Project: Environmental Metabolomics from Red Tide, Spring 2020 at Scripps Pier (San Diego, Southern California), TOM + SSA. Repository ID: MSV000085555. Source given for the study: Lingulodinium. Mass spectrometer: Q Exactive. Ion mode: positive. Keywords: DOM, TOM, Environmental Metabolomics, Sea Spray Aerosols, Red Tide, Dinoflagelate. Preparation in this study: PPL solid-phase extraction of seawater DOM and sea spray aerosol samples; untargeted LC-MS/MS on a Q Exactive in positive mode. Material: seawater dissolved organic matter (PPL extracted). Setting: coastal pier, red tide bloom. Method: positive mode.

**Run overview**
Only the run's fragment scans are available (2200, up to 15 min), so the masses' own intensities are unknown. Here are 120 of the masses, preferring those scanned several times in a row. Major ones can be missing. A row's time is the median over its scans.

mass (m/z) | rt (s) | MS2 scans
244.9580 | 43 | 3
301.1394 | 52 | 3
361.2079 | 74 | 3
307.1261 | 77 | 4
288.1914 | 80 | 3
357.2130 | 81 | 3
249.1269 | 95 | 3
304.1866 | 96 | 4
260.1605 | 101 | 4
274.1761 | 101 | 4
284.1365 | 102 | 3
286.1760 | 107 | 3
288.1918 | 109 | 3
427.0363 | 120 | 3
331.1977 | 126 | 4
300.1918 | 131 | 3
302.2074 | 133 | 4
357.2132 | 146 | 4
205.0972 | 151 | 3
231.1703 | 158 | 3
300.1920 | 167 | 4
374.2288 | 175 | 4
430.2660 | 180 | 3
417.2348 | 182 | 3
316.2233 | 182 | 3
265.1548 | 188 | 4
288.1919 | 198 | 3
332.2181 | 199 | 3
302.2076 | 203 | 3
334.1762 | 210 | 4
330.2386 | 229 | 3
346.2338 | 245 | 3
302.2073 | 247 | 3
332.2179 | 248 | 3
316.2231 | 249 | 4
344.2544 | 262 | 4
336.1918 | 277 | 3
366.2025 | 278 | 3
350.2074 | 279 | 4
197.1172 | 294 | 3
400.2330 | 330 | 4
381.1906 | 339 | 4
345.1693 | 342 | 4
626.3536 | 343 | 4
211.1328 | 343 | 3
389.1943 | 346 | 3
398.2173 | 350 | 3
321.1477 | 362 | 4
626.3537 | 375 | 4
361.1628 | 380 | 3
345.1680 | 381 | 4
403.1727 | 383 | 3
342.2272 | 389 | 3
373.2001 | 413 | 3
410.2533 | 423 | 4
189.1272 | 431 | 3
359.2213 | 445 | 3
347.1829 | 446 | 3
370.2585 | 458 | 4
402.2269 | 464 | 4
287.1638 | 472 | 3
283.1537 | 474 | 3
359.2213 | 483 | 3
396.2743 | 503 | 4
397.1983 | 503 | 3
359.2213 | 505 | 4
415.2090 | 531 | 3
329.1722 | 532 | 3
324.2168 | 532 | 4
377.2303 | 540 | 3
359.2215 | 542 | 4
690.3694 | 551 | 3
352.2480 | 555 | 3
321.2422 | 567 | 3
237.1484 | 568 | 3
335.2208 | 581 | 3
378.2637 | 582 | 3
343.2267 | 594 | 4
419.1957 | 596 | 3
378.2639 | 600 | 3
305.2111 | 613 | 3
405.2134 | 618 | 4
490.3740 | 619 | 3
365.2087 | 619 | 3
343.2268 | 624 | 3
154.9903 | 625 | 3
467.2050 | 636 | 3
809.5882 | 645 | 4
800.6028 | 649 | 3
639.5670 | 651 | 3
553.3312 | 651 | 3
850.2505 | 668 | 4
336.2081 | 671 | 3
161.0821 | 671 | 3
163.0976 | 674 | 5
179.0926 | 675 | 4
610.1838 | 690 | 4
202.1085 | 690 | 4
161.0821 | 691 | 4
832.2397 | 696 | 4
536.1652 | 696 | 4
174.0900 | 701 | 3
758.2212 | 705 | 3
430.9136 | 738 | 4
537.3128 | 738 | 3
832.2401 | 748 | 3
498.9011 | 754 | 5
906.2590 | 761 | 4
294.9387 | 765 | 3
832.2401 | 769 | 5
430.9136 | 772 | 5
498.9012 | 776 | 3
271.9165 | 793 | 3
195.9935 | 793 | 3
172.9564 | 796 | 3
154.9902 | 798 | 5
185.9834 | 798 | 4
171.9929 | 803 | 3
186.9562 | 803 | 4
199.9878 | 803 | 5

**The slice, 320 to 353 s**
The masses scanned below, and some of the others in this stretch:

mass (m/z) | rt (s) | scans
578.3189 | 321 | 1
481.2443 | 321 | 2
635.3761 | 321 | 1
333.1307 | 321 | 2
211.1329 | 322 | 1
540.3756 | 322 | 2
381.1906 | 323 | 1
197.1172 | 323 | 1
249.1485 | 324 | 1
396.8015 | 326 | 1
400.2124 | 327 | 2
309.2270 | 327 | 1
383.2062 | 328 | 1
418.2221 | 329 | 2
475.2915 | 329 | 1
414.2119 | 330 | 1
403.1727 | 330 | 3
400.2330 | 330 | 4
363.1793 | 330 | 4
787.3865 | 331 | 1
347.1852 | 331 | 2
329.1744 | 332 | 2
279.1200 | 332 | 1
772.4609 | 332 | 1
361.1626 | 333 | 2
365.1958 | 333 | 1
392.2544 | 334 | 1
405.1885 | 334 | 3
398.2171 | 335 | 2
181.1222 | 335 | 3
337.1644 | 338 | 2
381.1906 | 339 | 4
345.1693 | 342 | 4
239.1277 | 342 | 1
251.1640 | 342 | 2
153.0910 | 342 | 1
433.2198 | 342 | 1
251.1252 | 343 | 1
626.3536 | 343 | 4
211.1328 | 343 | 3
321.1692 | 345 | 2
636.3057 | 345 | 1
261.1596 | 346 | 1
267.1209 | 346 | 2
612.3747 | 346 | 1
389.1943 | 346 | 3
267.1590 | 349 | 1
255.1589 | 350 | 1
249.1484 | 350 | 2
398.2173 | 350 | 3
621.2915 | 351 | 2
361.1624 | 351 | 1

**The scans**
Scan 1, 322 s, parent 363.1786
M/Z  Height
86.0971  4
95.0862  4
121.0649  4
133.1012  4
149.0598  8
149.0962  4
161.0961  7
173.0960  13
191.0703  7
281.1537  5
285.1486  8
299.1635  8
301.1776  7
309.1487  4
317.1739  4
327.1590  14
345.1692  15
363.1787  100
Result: Neutral losses: H2O to 345.1692, 2 H2O to 327.1590, CH2O2 to 317.1739, CH2O2 + H2O to 299.1635. Small ions: 173.0960 C12H13O+, 161.0961 C11H13O+, 149.0962 C10H13O+, 133.1012 C10H13+, 121.0649 C8H9O+.

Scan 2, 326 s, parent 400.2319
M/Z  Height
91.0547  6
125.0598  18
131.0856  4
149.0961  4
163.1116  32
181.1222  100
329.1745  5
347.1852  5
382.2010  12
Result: C20H34NO7+; most likely C20H30O7 as [M+NH4]+. No structure assigned.
Assigned peaks: m/z 347.1852 C20H27O5+ (2 H2O + NH3 lost) | m/z 329.1745 C20H25O4+ | m/z 181.1222 C11H17O2+ | m/z 163.1116 C11H15O+ | m/z 149.0961 C10H13O+ | m/z 131.0856 C10H11+ | m/z 125.0598 C7H9O2+ | m/z 91.0547 C7H7+

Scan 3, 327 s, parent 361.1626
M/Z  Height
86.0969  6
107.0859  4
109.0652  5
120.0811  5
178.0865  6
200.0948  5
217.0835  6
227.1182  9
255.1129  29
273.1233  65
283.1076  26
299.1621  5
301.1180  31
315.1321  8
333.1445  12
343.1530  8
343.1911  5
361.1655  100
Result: Neutral losses: H2O to 343.1530. Small ions: 120.0811 C8H10N+, 109.0652 C7H9O+, 107.0859 C8H11+, 86.0969 C5H12N+.

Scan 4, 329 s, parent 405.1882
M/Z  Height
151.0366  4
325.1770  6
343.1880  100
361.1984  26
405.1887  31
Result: Elutes with scan 2, and the two masses fit one molecule, C20H30O7, as [M+NH4]+ there and [M+Na]+ here. So this ion is probably C20H30NaO7+.
Assigned peaks: m/z 405.1887 C20H30NaO7+ precursor | m/z 361.1984 C19H30NaO5+ (CO2 lost) | m/z 343.1880 C19H28NaO4+ (CH2O3 lost) | m/z 325.1770 C19H26NaO3+ (CH4O4 lost) | m/z 151.0366 C6H8NaO3+

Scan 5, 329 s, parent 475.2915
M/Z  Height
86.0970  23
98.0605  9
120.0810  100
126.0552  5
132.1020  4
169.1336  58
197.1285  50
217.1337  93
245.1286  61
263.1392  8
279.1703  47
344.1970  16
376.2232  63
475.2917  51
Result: C25H39N4O5+; most likely C25H38N4O5 as [M+H]+. No structure assigned. Class: Polypeptides.
Assigned peaks: m/z 475.2917 C25H39N4O5+ precursor | m/z 376.2232 C20H30N3O4+ (C5H9NO lost) | m/z 344.1970 C19H26N3O3+ (C6H13NO2 lost) | m/z 279.1703 C15H23N2O3+ (C10H16N2O2 lost) | m/z 263.1392 C14H19N2O3+ | m/z 245.1286 C14H17N2O2+ | m/z 217.1337 C13H17N2O+ | m/z 197.1285 C10H17N2O2+ | m/z 169.1336 C9H17N2O+ | m/z 132.1020 C6H14NO2+ | m/z 126.0552 C6H8NO2+ | m/z 120.0810 C8H10N+ | m/z 98.0605 C5H8NO+ | m/z 86.0970 C5H12N+

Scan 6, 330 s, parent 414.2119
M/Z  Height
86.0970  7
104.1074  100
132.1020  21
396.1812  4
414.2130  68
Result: Small ions: 132.1020 C6H14NO2+, 104.1074 C5H14NO+. Commonly read as 104.1074 (choline), though other structures fit. Candidate ion formulas, none certain: C20H32NO8+ 0.78.

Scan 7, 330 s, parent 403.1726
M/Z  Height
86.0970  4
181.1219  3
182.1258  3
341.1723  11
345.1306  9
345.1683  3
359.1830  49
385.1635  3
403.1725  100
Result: C20H28NaO7+; most likely C20H28O7 as [M+Na]+. No structure assigned.
Assigned peaks: m/z 403.1725 C20H28NaO7+ precursor | m/z 385.1635 C20H26NaO6+ (H2O lost) | m/z 359.1830 C19H28NaO5+ (CO2 lost) | m/z 345.1683 C18H26NaO5+ (C2H2O2 lost) | m/z 345.1306 C17H22NaO6+ (C3H6O lost) | m/z 341.1723 C19H26NaO4+ (CH2O3 lost) | m/z 181.1219 C11H17O2+

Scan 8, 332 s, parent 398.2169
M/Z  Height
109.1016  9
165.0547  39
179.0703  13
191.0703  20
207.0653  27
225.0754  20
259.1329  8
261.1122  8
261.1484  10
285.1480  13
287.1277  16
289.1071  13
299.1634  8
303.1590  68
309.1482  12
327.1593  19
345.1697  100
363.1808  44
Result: C20H32NO7+; most likely C20H28O7 as [M+NH4]+. No structure assigned.
Assigned peaks: m/z 363.1808 C20H27O6+ (H2O + NH3 lost) | m/z 345.1697 C20H25O5+ (2 H2O + NH3 lost) | m/z 327.1593 C20H23O4+ | m/z 309.1482 C20H21O3+ | m/z 303.1590 C18H23O4+ | m/z 287.1277 C17H19O4+ | m/z 285.1480 C18H21O3+ | m/z 261.1484 C16H21O3+ (C4H11NO4 lost) | m/z 225.0754 C11H13O5+ (C9H19NO2 lost) | m/z 207.0653 C11H11O4+ (C9H21NO3 lost) | m/z 191.0703 C11H11O3+ | m/z 179.0703 C10H11O3+ | m/z 165.0547 C9H9O3+ | m/z 109.1016 C8H13+

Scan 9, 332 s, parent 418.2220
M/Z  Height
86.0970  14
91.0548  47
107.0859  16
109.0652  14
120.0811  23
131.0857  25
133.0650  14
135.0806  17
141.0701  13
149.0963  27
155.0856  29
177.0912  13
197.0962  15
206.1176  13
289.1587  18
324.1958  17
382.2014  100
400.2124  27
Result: The ion is C23H32NO6+.
Assigned peaks: m/z 400.2124 C23H30NO5+ (H2O lost) | m/z 382.2014 C23H28NO4+ (2 H2O lost) | m/z 324.1958 C21H26NO2+ (C2H6O4 lost) | m/z 289.1587 C21H21O+ | m/z 206.1176 C12H16NO2+ | m/z 197.0962 C14H13O+ | m/z 177.0912 C11H13O2+ | m/z 155.0856 C12H11+ | m/z 149.0963 C10H13O+ | m/z 141.0701 C11H9+ | m/z 135.0806 C9H11O+ | m/z 133.0650 C9H9O+ | m/z 131.0857 C10H11+ | m/z 120.0811 C8H10N+ | m/z 109.0652 C7H9O+ | m/z 107.0859 C8H11+ | m/z 91.0548 C7H7+ | m/z 86.0970 C5H12N+

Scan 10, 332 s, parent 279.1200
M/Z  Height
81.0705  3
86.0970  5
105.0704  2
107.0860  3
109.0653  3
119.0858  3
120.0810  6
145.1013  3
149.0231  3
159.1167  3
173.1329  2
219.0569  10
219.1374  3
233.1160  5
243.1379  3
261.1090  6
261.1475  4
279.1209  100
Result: Neutral losses: H2O to 261.1090, CH2O2 to 233.1160. Small ions: 120.0810 C8H10N+, 119.0858 C9H11+, 109.0653 C7H9O+, 107.0860 C8H11+, 105.0704 C8H9+, 86.0970 C5H12N+. Commonly read as 120.0810 (phenylalanine immonium), 86.0970 (leucine or isoleucine immonium), though other structures fit.

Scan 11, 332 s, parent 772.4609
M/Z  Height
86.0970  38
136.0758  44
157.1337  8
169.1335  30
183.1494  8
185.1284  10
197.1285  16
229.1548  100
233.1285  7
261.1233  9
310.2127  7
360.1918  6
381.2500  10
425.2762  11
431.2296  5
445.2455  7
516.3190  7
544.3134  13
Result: Best ion formula, uncertain: C39H62N7O9+.
Assigned peaks: m/z 544.3134 C28H42N5O6+ | m/z 516.3190 C27H42N5O5+ | m/z 445.2455 C23H33N4O5+ | m/z 431.2296 C22H31N4O5+ | m/z 381.2500 C19H33N4O4+ | m/z 360.1918 C19H26N3O4+ | m/z 310.2127 C16H28N3O3+ | m/z 261.1233 C14H17N2O3+ | m/z 233.1285 C13H17N2O2+ | m/z 229.1548 C11H21N2O3+ | m/z 197.1285 C10H17N2O2+ | m/z 185.1284 C9H17N2O2+ | m/z 183.1494 C10H19N2O+ | m/z 169.1335 C9H17N2O+ | m/z 157.1337 C8H17N2O+ | m/z 136.0758 C8H10NO+ | m/z 86.0970 C5H12N+

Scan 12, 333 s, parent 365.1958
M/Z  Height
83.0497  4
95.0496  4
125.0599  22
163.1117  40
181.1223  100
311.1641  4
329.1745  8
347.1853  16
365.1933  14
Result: Elutes with scan 2, and the two masses fit one molecule, C20H30O7, as [M+NH4]+ there and [M+H-H2O]+ here. That would make the ion C20H29O6+.
Assigned peaks: m/z 365.1933 C20H29O6+ precursor | m/z 347.1853 C20H27O5+ (H2O lost) | m/z 329.1745 C20H25O4+ (2 H2O lost) | m/z 311.1641 C20H23O3+ (3 H2O lost) | m/z 181.1223 C11H17O2+ (C9H12O4 lost) | m/z 163.1117 C11H15O+ | m/z 125.0599 C7H9O2+ | m/z 95.0496 C6H7O+ | m/z 83.0497 C5H7O+

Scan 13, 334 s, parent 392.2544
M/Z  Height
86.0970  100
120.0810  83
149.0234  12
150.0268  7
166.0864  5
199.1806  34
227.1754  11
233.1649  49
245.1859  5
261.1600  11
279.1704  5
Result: C21H34N3O4+; most likely C21H33N3O4 as [M+H]+. No structure assigned.
Assigned peaks: m/z 279.1704 C15H23N2O3+ (C6H11NO lost) | m/z 261.1600 C15H21N2O2+ (C6H13NO2 lost) | m/z 245.1859 C12H25N2O3+ (C9H9NO lost) | m/z 233.1649 C14H21N2O+ (C7H13NO3 lost) | m/z 227.1754 C12H23N2O2+ (C9H11NO2 lost) | m/z 199.1806 C11H23N2O+ (C10H11NO3 lost) | m/z 166.0864 C9H12NO2+ | m/z 149.0234 C8H5O3+ | m/z 120.0810 C8H10N+ | m/z 86.0970 C5H12N+
Chance of each structure for C21H33N3O4 [M+H]+: Ile-Phe-Ile, CCC(C)C(N)C(=O)NC(Cc1ccccc1)C(=O)NC(C(=O)O)C(C)CC (0.09) | Leu-Phe-Ile, CCC(C)C(NC(=O)C(Cc1ccccc1)NC(=O)C(N)CC(C)C)C(=O)O (0.07) | Leu-Phe-Leu, CC(C)CC(N)C(=O)NC(Cc1ccccc1)C(=O)NC(CC(C)C)C(=O)O (0.05) | Ile-Phe-Leu, CCC(C)C(N)C(=O)NC(Cc1ccccc1)C(=O)NC(CC(C)C)C(=O)O (0.03) | none of these (0.76)

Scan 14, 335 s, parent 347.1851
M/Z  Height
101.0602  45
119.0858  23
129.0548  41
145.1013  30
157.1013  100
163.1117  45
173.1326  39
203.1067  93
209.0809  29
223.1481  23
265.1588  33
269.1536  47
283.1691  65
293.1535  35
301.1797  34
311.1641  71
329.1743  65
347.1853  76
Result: Elutes with scan 2, and together they fit one molecule, C20H30O7, as [M+NH4]+ there and [M+H-2H2O]+ here. The ion is then C20H27O5+.
Assigned peaks: m/z 347.1853 C20H27O5+ precursor | m/z 329.1743 C20H25O4+ (H2O lost) | m/z 311.1641 C20H23O3+ (2 H2O lost) | m/z 301.1797 C19H25O3+ (CH2O2 lost) | m/z 293.1535 C20H21O2+ (3 H2O lost) | m/z 283.1691 C19H23O2+ (CH2O2 + H2O lost) | m/z 269.1536 C18H21O2+ (C2H6O3 lost) | m/z 265.1588 C19H21O+ | m/z 223.1481 C17H19+ (C3H8O5 lost) | m/z 209.0809 C11H13O4+ (C9H14O lost) | m/z 203.1067 C13H15O2+ (C7H12O3 lost) | m/z 173.1326 C13H17+ (C7H10O5 lost) | m/z 163.1117 C11H15O+ (C9H12O4 lost) | m/z 157.1013 C12H13+ (C8H14O5 lost) | m/z 145.1013 C11H13+ | m/z 129.0548 C6H9O3+ | m/z 119.0858 C9H11+ | m/z 101.0602 C5H9O2+

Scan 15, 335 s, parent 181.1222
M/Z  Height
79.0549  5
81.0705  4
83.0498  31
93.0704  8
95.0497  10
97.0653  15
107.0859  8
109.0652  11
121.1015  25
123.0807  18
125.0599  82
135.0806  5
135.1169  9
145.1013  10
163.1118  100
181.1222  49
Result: The ion is C11H17O2+.
Assigned peaks: m/z 181.1222 C11H17O2+ precursor | m/z 163.1118 C11H15O+ (H2O lost) | m/z 145.1013 C11H13+ (2 H2O lost) | m/z 135.1169 C10H15+ (CH2O2 lost) | m/z 135.0806 C9H11O+ (C2H6O lost) | m/z 125.0599 C7H9O2+ (C4H8 lost) | m/z 123.0807 C8H11O+ (C3H6O lost) | m/z 121.1015 C9H13+ (C2H4O2 lost) | m/z 109.0652 C7H9O+ (C4H8O lost) | m/z 107.0859 C8H11+ (C3H6O2 lost) | m/z 97.0653 C6H9O+ (C5H8O lost) | m/z 95.0497 C6H7O+ (C5H10O lost) | m/z 93.0704 C7H9+ (C4H8O2 lost) | m/z 83.0498 C5H7O+ (C6H10O lost) | m/z 81.0705 C6H9+ (C5H8O2 lost) | m/z 79.0549 C6H7+ (C5H10O2 lost)

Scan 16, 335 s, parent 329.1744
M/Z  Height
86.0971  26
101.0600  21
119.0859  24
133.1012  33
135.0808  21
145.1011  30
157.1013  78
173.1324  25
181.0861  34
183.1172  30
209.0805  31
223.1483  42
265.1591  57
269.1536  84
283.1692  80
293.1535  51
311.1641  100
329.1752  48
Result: Precursor ion composition C20H25O4+; no structure assigned.
Assigned peaks: m/z 329.1752 C20H25O4+ precursor | m/z 311.1641 C20H23O3+ (H2O lost) | m/z 293.1535 C20H21O2+ (2 H2O lost) | m/z 283.1692 C19H23O2+ (CH2O2 lost) | m/z 269.1536 C18H21O2+ (C2H4O2 lost) | m/z 265.1591 C19H21O+ (CH2O2 + H2O lost) | m/z 223.1483 C17H19+ (C3H6O4 lost) | m/z 209.0805 C11H13O4+ (C9H12 lost) | m/z 183.1172 C14H15+ (C6H10O4 lost) | m/z 181.0861 C10H13O3+ (C10H12O lost) | m/z 173.1324 C13H17+ (C7H8O4 lost) | m/z 157.1013 C12H13+ (C8H12O4 lost) | m/z 145.1011 C11H13+ (C9H12O4 lost) | m/z 135.0808 C9H11O+ (C11H14O3 lost) | m/z 133.1012 C10H13+ (C10H12O4 lost) | m/z 119.0859 C9H11+ | m/z 101.0600 C5H9O2+

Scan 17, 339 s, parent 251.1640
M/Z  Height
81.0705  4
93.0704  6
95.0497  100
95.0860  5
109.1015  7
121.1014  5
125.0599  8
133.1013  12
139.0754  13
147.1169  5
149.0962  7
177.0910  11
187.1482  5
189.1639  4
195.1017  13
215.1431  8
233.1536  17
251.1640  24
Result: The ion is C15H23O3+.
Assigned peaks: m/z 251.1640 C15H23O3+ precursor | m/z 233.1536 C15H21O2+ (H2O lost) | m/z 215.1431 C15H19O+ (2 H2O lost) | m/z 195.1017 C11H15O3+ (C4H8 lost) | m/z 189.1639 C14H21+ (CH2O3 lost) | m/z 187.1482 C14H19+ (CH2O2 + H2O lost) | m/z 177.0910 C11H13O2+ (C4H10O lost) | m/z 149.0962 C10H13O+ (C5H10O2 lost) | m/z 147.1169 C11H15+ (C4H8O3 lost) | m/z 139.0754 C8H11O2+ (C7H12O lost) | m/z 133.1013 C10H13+ (C5H10O3 lost) | m/z 125.0599 C7H9O2+ (C8H14O lost) | m/z 121.1014 C9H13+ (C6H10O3 lost) | m/z 109.1015 C8H13+ (C7H10O3 lost) | m/z 95.0860 C7H11+ (C8H12O3 lost) | m/z 95.0497 C6H7O+ (C9H16O2 lost) | m/z 93.0704 C7H9+ (C8H14O3 lost) | m/z 81.0705 C6H9+ (C9H14O3 lost)

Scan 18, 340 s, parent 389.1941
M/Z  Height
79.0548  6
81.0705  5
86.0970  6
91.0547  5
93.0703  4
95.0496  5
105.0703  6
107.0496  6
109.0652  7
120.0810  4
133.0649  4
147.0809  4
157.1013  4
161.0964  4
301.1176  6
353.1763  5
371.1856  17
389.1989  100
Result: Small ions: 157.1013 C12H13+, 120.0810 C8H10N+, 109.0652 C7H9O+, 107.0496 C7H7O+, 105.0703 C8H9+, 95.0496 C6H7O+, 93.0703 C7H9+, 91.0547 C7H7+, 86.0970 C5H12N+. Commonly read as 120.0810 (phenylalanine immonium), 91.0547 (benzyl or tropylium), 86.0970 (leucine or isoleucine immonium), though other structures fit.

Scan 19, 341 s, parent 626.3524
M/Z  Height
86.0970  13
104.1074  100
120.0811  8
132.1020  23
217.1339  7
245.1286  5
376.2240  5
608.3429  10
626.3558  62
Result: Neutral losses: H2O to 608.3429. Small ions: 132.1020 C6H14NO2+, 120.0811 C8H10N+, 104.1074 C5H14NO+. Commonly read as 104.1074 (choline), though other structures fit.

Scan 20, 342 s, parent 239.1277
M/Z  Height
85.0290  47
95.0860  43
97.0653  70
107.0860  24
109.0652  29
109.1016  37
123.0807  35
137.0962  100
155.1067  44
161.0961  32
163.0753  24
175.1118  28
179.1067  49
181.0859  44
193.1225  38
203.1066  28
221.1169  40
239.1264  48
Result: C13H19O4+; most likely C13H18O4 as [M+H]+. No structure assigned.
Assigned peaks: m/z 239.1264 C13H19O4+ precursor | m/z 221.1169 C13H17O3+ (H2O lost) | m/z 203.1066 C13H15O2+ (2 H2O lost) | m/z 193.1225 C12H17O2+ (CH2O2 lost) | m/z 181.0859 C10H13O3+ (C3H6O lost) | m/z 179.1067 C11H15O2+ (C2H4O2 lost) | m/z 175.1118 C12H15O+ (CH2O2 + H2O lost) | m/z 163.0753 C10H11O2+ (C3H8O2 lost) | m/z 161.0961 C11H13O+ (C2H6O3 lost) | m/z 155.1067 C9H15O2+ (C4H4O2 lost) | m/z 137.0962 C9H13O+ (C4H6O3 lost) | m/z 123.0807 C8H11O+ (C5H8O3 lost) | m/z 109.1016 C8H13+ (C5H6O4 lost) | m/z 109.0652 C7H9O+ (C6H10O3 lost) | m/z 107.0860 C8H11+ (C5H8O4 lost) | m/z 97.0653 C6H9O+ (C7H10O3 lost) | m/z 95.0860 C7H11+ (C6H8O4 lost) | m/z 85.0290 C4H5O2+ (C9H14O2 lost)

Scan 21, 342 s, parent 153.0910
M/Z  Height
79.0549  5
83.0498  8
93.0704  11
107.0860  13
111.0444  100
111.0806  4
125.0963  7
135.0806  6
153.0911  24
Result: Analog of 2-Methyl-5-(prop-1-en-2-yl)cyclohex-3-enone (C=C(C)C1C=CC(C)C(=O)C1); mass difference +1.9793, +O -CH2. Formula C9H12O2, [M+H]+. The link is tentative.
Assigned peaks: m/z 153.0911 C9H13O2+ precursor | m/z 135.0806 C9H11O+ (H2O lost) | m/z 125.0963 C8H13O+ (CO lost) | m/z 111.0806 C7H11O+ (C2H2O lost) | m/z 111.0444 C6H7O2+ (C3H6 lost) | m/z 107.0860 C8H11+ (CH2O2 lost) | m/z 93.0704 C7H9+ (C2H4O2 lost) | m/z 83.0498 C5H7O+ (C4H6O lost)

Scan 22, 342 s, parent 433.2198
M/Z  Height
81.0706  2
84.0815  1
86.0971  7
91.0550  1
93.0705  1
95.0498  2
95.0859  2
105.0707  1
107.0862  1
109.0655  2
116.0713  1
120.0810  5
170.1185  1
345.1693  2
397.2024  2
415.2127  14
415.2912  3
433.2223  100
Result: Small ions: 120.0810 C8H10N+, 95.0859 C7H11+, 93.0705 C7H9+. Commonly read as 120.0810 (phenylalanine immonium), though other structures fit.

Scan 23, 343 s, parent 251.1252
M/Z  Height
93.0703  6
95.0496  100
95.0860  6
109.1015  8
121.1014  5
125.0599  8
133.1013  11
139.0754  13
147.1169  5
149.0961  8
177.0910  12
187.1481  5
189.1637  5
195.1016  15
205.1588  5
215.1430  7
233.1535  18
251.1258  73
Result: C12H20NaO4+; most likely C12H20O4 as [M+Na]+. No structure assigned. This scan alone may not settle the call.
Assigned peaks: m/z 251.1258 C12H20NaO4+ precursor | m/z 195.1016 C11H15O3+ | m/z 177.0910 C11H13O2+ | m/z 149.0961 C10H13O+ | m/z 147.1169 C11H15+ | m/z 139.0754 C8H11O2+ (C4H9NaO2 lost) | m/z 133.1013 C10H13+ | m/z 125.0599 C7H9O2+ (C5H11NaO2 lost) | m/z 121.1014 C9H13+ (C3H7NaO4 lost) | m/z 109.1015 C8H13+ (C4H7NaO4 lost) | m/z 95.0860 C7H11+ (C5H9NaO4 lost) | m/z 95.0496 C6H7O+ (C6H13NaO3 lost) | m/z 93.0703 C7H9+ (C5H11NaO4 lost)

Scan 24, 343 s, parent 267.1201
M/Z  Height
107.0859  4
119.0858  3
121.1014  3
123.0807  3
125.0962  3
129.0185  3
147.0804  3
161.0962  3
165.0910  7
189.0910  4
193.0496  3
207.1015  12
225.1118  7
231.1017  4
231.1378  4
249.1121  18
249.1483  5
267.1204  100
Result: The ion is C12H20NaO5+. This ion alone may not settle the call.
Assigned peaks: m/z 267.1204 C12H20NaO5+ precursor | m/z 225.1118 C12H17O4+ | m/z 207.1015 C12H15O3+ | m/z 189.0910 C12H13O2+ | m/z 165.0910 C10H13O2+ | m/z 161.0962 C11H13O+ | m/z 147.0804 C10H11O+ | m/z 129.0185 C5H5O4+ (C7H15NaO lost) | m/z 125.0962 C8H13O+ (C4H7NaO4 lost) | m/z 123.0807 C8H11O+ (C4H9NaO4 lost) | m/z 121.1014 C9H13+ (C3H7NaO5 lost) | m/z 119.0858 C9H11+ | m/z 107.0859 C8H11+ (C4H9NaO5 lost)

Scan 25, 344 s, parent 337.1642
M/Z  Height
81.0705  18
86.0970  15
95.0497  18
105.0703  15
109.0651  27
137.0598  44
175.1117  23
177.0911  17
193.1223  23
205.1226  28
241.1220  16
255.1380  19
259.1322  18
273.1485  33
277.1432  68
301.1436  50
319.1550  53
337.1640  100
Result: Formula C18H24O6 ([M+H]+), rings plus double bonds: 7. No structure assigned.
Assigned peaks: m/z 337.1640 C18H25O6+ precursor | m/z 319.1550 C18H23O5+ (H2O lost) | m/z 301.1436 C18H21O4+ (2 H2O lost) | m/z 277.1432 C16H21O4+ (C2H4O2 lost) | m/z 273.1485 C17H21O3+ (CH2O2 + H2O lost) | m/z 255.1380 C17H19O2+ | m/z 241.1220 C16H17O2+ | m/z 205.1226 C13H17O2+ (C5H8O4 lost) | m/z 193.1223 C12H17O2+ (C6H8O4 lost) | m/z 177.0911 C11H13O2+ (C7H12O4 lost) | m/z 175.1117 C12H15O+ (C6H10O5 lost) | m/z 137.0598 C8H9O2+ | m/z 109.0651 C7H9O+ | m/z 105.0703 C8H9+ | m/z 95.0497 C6H7O+ | m/z 81.0705 C6H9+

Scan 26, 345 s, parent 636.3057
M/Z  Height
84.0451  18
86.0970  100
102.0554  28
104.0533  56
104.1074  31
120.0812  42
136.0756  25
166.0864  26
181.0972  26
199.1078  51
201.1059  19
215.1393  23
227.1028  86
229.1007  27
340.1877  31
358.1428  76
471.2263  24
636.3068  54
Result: C30H46N5O8S+; most likely C30H45N5O8S as [M+H]+. No structure assigned. Class: Polypeptides.
Assigned peaks: m/z 636.3068 C30H46N5O8S+ precursor | m/z 358.1428 C15H24N3O5S+ | m/z 340.1877 C16H26N3O5+ | m/z 227.1028 C10H15N2O4+ | m/z 215.1393 C10H19N2O3+ | m/z 201.1059 C9H17N2OS+ | m/z 199.1078 C9H15N2O3+ | m/z 181.0972 C9H13N2O2+ | m/z 166.0864 C9H12NO2+ | m/z 136.0756 C8H10NO+ | m/z 120.0812 C8H10N+ | m/z 104.1074 C5H14NO+ | m/z 104.0533 C4H10NS+ | m/z 102.0554 C4H8NO2+ | m/z 86.0970 C5H12N+ | m/z 84.0451 C4H6NO+
Chance of each structure for C30H45N5O8S [M+H]+: CCC(C)C(NC(=O)C(CCC(=O)O)NC(=O)C1CCCN1C(=O)C(N)CCSC)C(=O)NC(Cc1ccccc1)C(=O)O (in silico) (0.10) | none of these (0.90)

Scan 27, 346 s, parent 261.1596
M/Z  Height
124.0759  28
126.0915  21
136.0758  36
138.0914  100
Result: The ion is C15H21N2O2+.
Assigned peaks: m/z 138.0914 C8H12NO+ (C7H9NO lost) | m/z 136.0758 C8H10NO+ (C7H11NO lost) | m/z 126.0915 C7H12NO+ (C8H9NO lost) | m/z 124.0759 C7H10NO+ (C8H11NO lost)

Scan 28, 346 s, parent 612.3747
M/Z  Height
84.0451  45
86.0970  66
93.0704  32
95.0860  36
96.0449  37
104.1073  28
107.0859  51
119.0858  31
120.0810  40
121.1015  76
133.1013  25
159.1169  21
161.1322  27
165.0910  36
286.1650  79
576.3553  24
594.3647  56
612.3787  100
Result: Neutral losses: H2O to 594.3647, 2 H2O to 576.3553. Candidate ion formulas, none certain: C32H54NO10+ 0.87. If C32H54NO10+: fragments: 594.3647 C32H52NO9+, 576.3553 C32H50NO8+, 286.1650 C14H24NO5+, 165.0910 C10H13O2+, 161.1322 C12H17+, 159.1169 C12H15+, 133.1013 C10H13+, 121.1015 C9H13+, 120.0810 C8H10N+, 119.0858 C9H11+, 107.0859 C8H11+, 104.1073 C5H14NO+, 96.0449 C5H6NO+, 95.0860 C7H11+, 93.0704 C7H9+, 86.0970 C5H12N+, 84.0451 C4H6NO+.

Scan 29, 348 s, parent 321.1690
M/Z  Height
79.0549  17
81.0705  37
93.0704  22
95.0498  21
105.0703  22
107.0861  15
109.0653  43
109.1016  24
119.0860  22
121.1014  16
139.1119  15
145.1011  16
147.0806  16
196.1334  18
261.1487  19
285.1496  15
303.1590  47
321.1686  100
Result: The ion is C18H25O5+.
Assigned peaks: m/z 321.1686 C18H25O5+ precursor | m/z 303.1590 C18H23O4+ (H2O lost) | m/z 285.1496 C18H21O3+ (2 H2O lost) | m/z 261.1487 C16H21O3+ (C2H4O2 lost) | m/z 147.0806 C10H11O+ (C8H14O4 lost) | m/z 145.1011 C11H13+ (C7H12O5 lost) | m/z 139.1119 C9H15O+ (C9H10O4 lost) | m/z 121.1014 C9H13+ | m/z 119.0860 C9H11+ | m/z 109.1016 C8H13+ | m/z 109.0653 C7H9O+ | m/z 107.0861 C8H11+ | m/z 105.0703 C8H9+ | m/z 95.0498 C6H7O+ | m/z 93.0704 C7H9+ | m/z 81.0705 C6H9+ | m/z 79.0549 C6H7+

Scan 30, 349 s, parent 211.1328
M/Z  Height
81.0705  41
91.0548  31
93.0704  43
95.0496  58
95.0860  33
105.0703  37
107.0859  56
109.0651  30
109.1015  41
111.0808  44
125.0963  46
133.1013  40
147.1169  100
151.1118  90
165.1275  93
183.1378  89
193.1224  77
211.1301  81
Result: Neutral losses: CO to 183.1378, CH2O2 to 165.1275, C2H4O2 to 151.1118, CH2O2 + H2O to 147.1169. Small ions: 165.1275 C11H17O+, 151.1118 C10H15O+, 147.1169 C11H15+, 133.1013 C10H13+, 125.0963 C8H13O+, 111.0808 C7H11O+, 109.1015 C8H13+, 109.0651 C7H9O+, 107.0859 C8H11+, 105.0703 C8H9+, 95.0860 C7H11+, 95.0496 C6H7O+, 93.0704 C7H9+, 91.0548 C7H7+. Commonly read as 91.0548 (benzyl or tropylium), though other structures fit.

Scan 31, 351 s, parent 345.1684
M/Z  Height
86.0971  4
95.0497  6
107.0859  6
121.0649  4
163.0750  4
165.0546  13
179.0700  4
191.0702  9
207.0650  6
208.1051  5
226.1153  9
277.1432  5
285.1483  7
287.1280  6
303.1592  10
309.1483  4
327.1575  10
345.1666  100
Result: Neutral losses: H2O to 327.1575, 2 H2O to 309.1483, C2H2O to 303.1592, C2H4O2 to 285.1483. Small ions: 121.0649 C8H9O+, 107.0859 C8H11+, 95.0497 C6H7O+.

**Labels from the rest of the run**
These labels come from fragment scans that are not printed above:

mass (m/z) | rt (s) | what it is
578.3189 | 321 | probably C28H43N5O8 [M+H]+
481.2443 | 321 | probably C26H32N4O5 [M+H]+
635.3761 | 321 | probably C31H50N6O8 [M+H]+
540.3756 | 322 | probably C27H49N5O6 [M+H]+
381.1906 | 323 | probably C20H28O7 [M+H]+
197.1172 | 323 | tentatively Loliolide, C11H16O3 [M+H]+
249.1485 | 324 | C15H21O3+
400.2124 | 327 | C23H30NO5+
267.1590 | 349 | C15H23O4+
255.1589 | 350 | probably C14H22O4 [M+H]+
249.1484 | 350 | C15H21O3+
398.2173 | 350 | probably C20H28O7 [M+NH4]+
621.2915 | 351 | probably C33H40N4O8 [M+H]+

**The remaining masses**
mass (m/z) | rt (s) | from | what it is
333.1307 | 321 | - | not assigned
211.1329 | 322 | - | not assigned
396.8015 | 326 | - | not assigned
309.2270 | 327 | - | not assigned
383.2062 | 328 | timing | probably [M+H]+ of the molecule that gives 400.2330 (C20H30O7)
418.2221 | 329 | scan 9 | C23H32NO6+
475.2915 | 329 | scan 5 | probably C25H38N4O5 [M+H]+
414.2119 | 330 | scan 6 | not assigned
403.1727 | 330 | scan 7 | probably C20H28O7 [M+Na]+
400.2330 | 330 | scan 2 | probably C20H30O7 [M+NH4]+
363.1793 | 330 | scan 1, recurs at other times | not assigned (perhaps background, or a peak's tail)
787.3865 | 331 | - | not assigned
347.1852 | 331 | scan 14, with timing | probably [M+H-2H2O]+ of the molecule that gives 400.2330 (C20H30O7)
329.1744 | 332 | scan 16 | C20H25O4+
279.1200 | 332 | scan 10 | not assigned
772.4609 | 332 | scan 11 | tentatively C39H62N7O9+
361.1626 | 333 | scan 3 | not assigned
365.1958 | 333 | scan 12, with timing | probably [M+H-H2O]+ of the molecule that gives 400.2330 (C20H30O7)
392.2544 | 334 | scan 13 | probably C21H33N3O4 [M+H]+
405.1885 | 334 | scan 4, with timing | probably [M+Na]+ of the molecule that gives 400.2330 (C20H30O7)
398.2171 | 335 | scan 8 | probably C20H28O7 [M+NH4]+
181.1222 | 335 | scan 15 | C11H17O2+
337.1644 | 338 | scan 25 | probably C18H24O6 [M+H]+
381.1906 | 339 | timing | probably [M+H]+ of the molecule that gives 398.2171 (C20H28O7)
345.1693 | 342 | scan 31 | not assigned
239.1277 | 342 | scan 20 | probably C13H18O4 [M+H]+
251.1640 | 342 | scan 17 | C15H23O3+
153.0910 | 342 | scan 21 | probably C9H12O2 [M+H]+
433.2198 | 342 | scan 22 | not assigned
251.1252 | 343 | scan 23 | probably C12H20O4 [M+Na]+
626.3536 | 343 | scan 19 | not assigned
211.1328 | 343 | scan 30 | not assigned
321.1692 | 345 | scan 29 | C18H25O5+
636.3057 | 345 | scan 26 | probably C30H45N5O8S [M+H]+
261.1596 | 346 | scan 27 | C15H21N2O2+
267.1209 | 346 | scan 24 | probably C12H20NaO5+
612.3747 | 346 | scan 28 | not assigned
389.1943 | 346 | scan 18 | not assigned
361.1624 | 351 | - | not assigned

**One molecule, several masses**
- At 330 s, 5 masses probably come from one molecule, C20H30O7: 400.2330 [M+NH4]+, 383.2062 [M+H]+, 405.1885 [M+Na]+, 365.1958 [M+H-H2O]+ and 347.1852 [M+H-2H2O]+.
- At 335 s, 2 masses probably come from one molecule, C20H28O7: 398.2171 [M+NH4]+ and 381.1906 [M+H]+.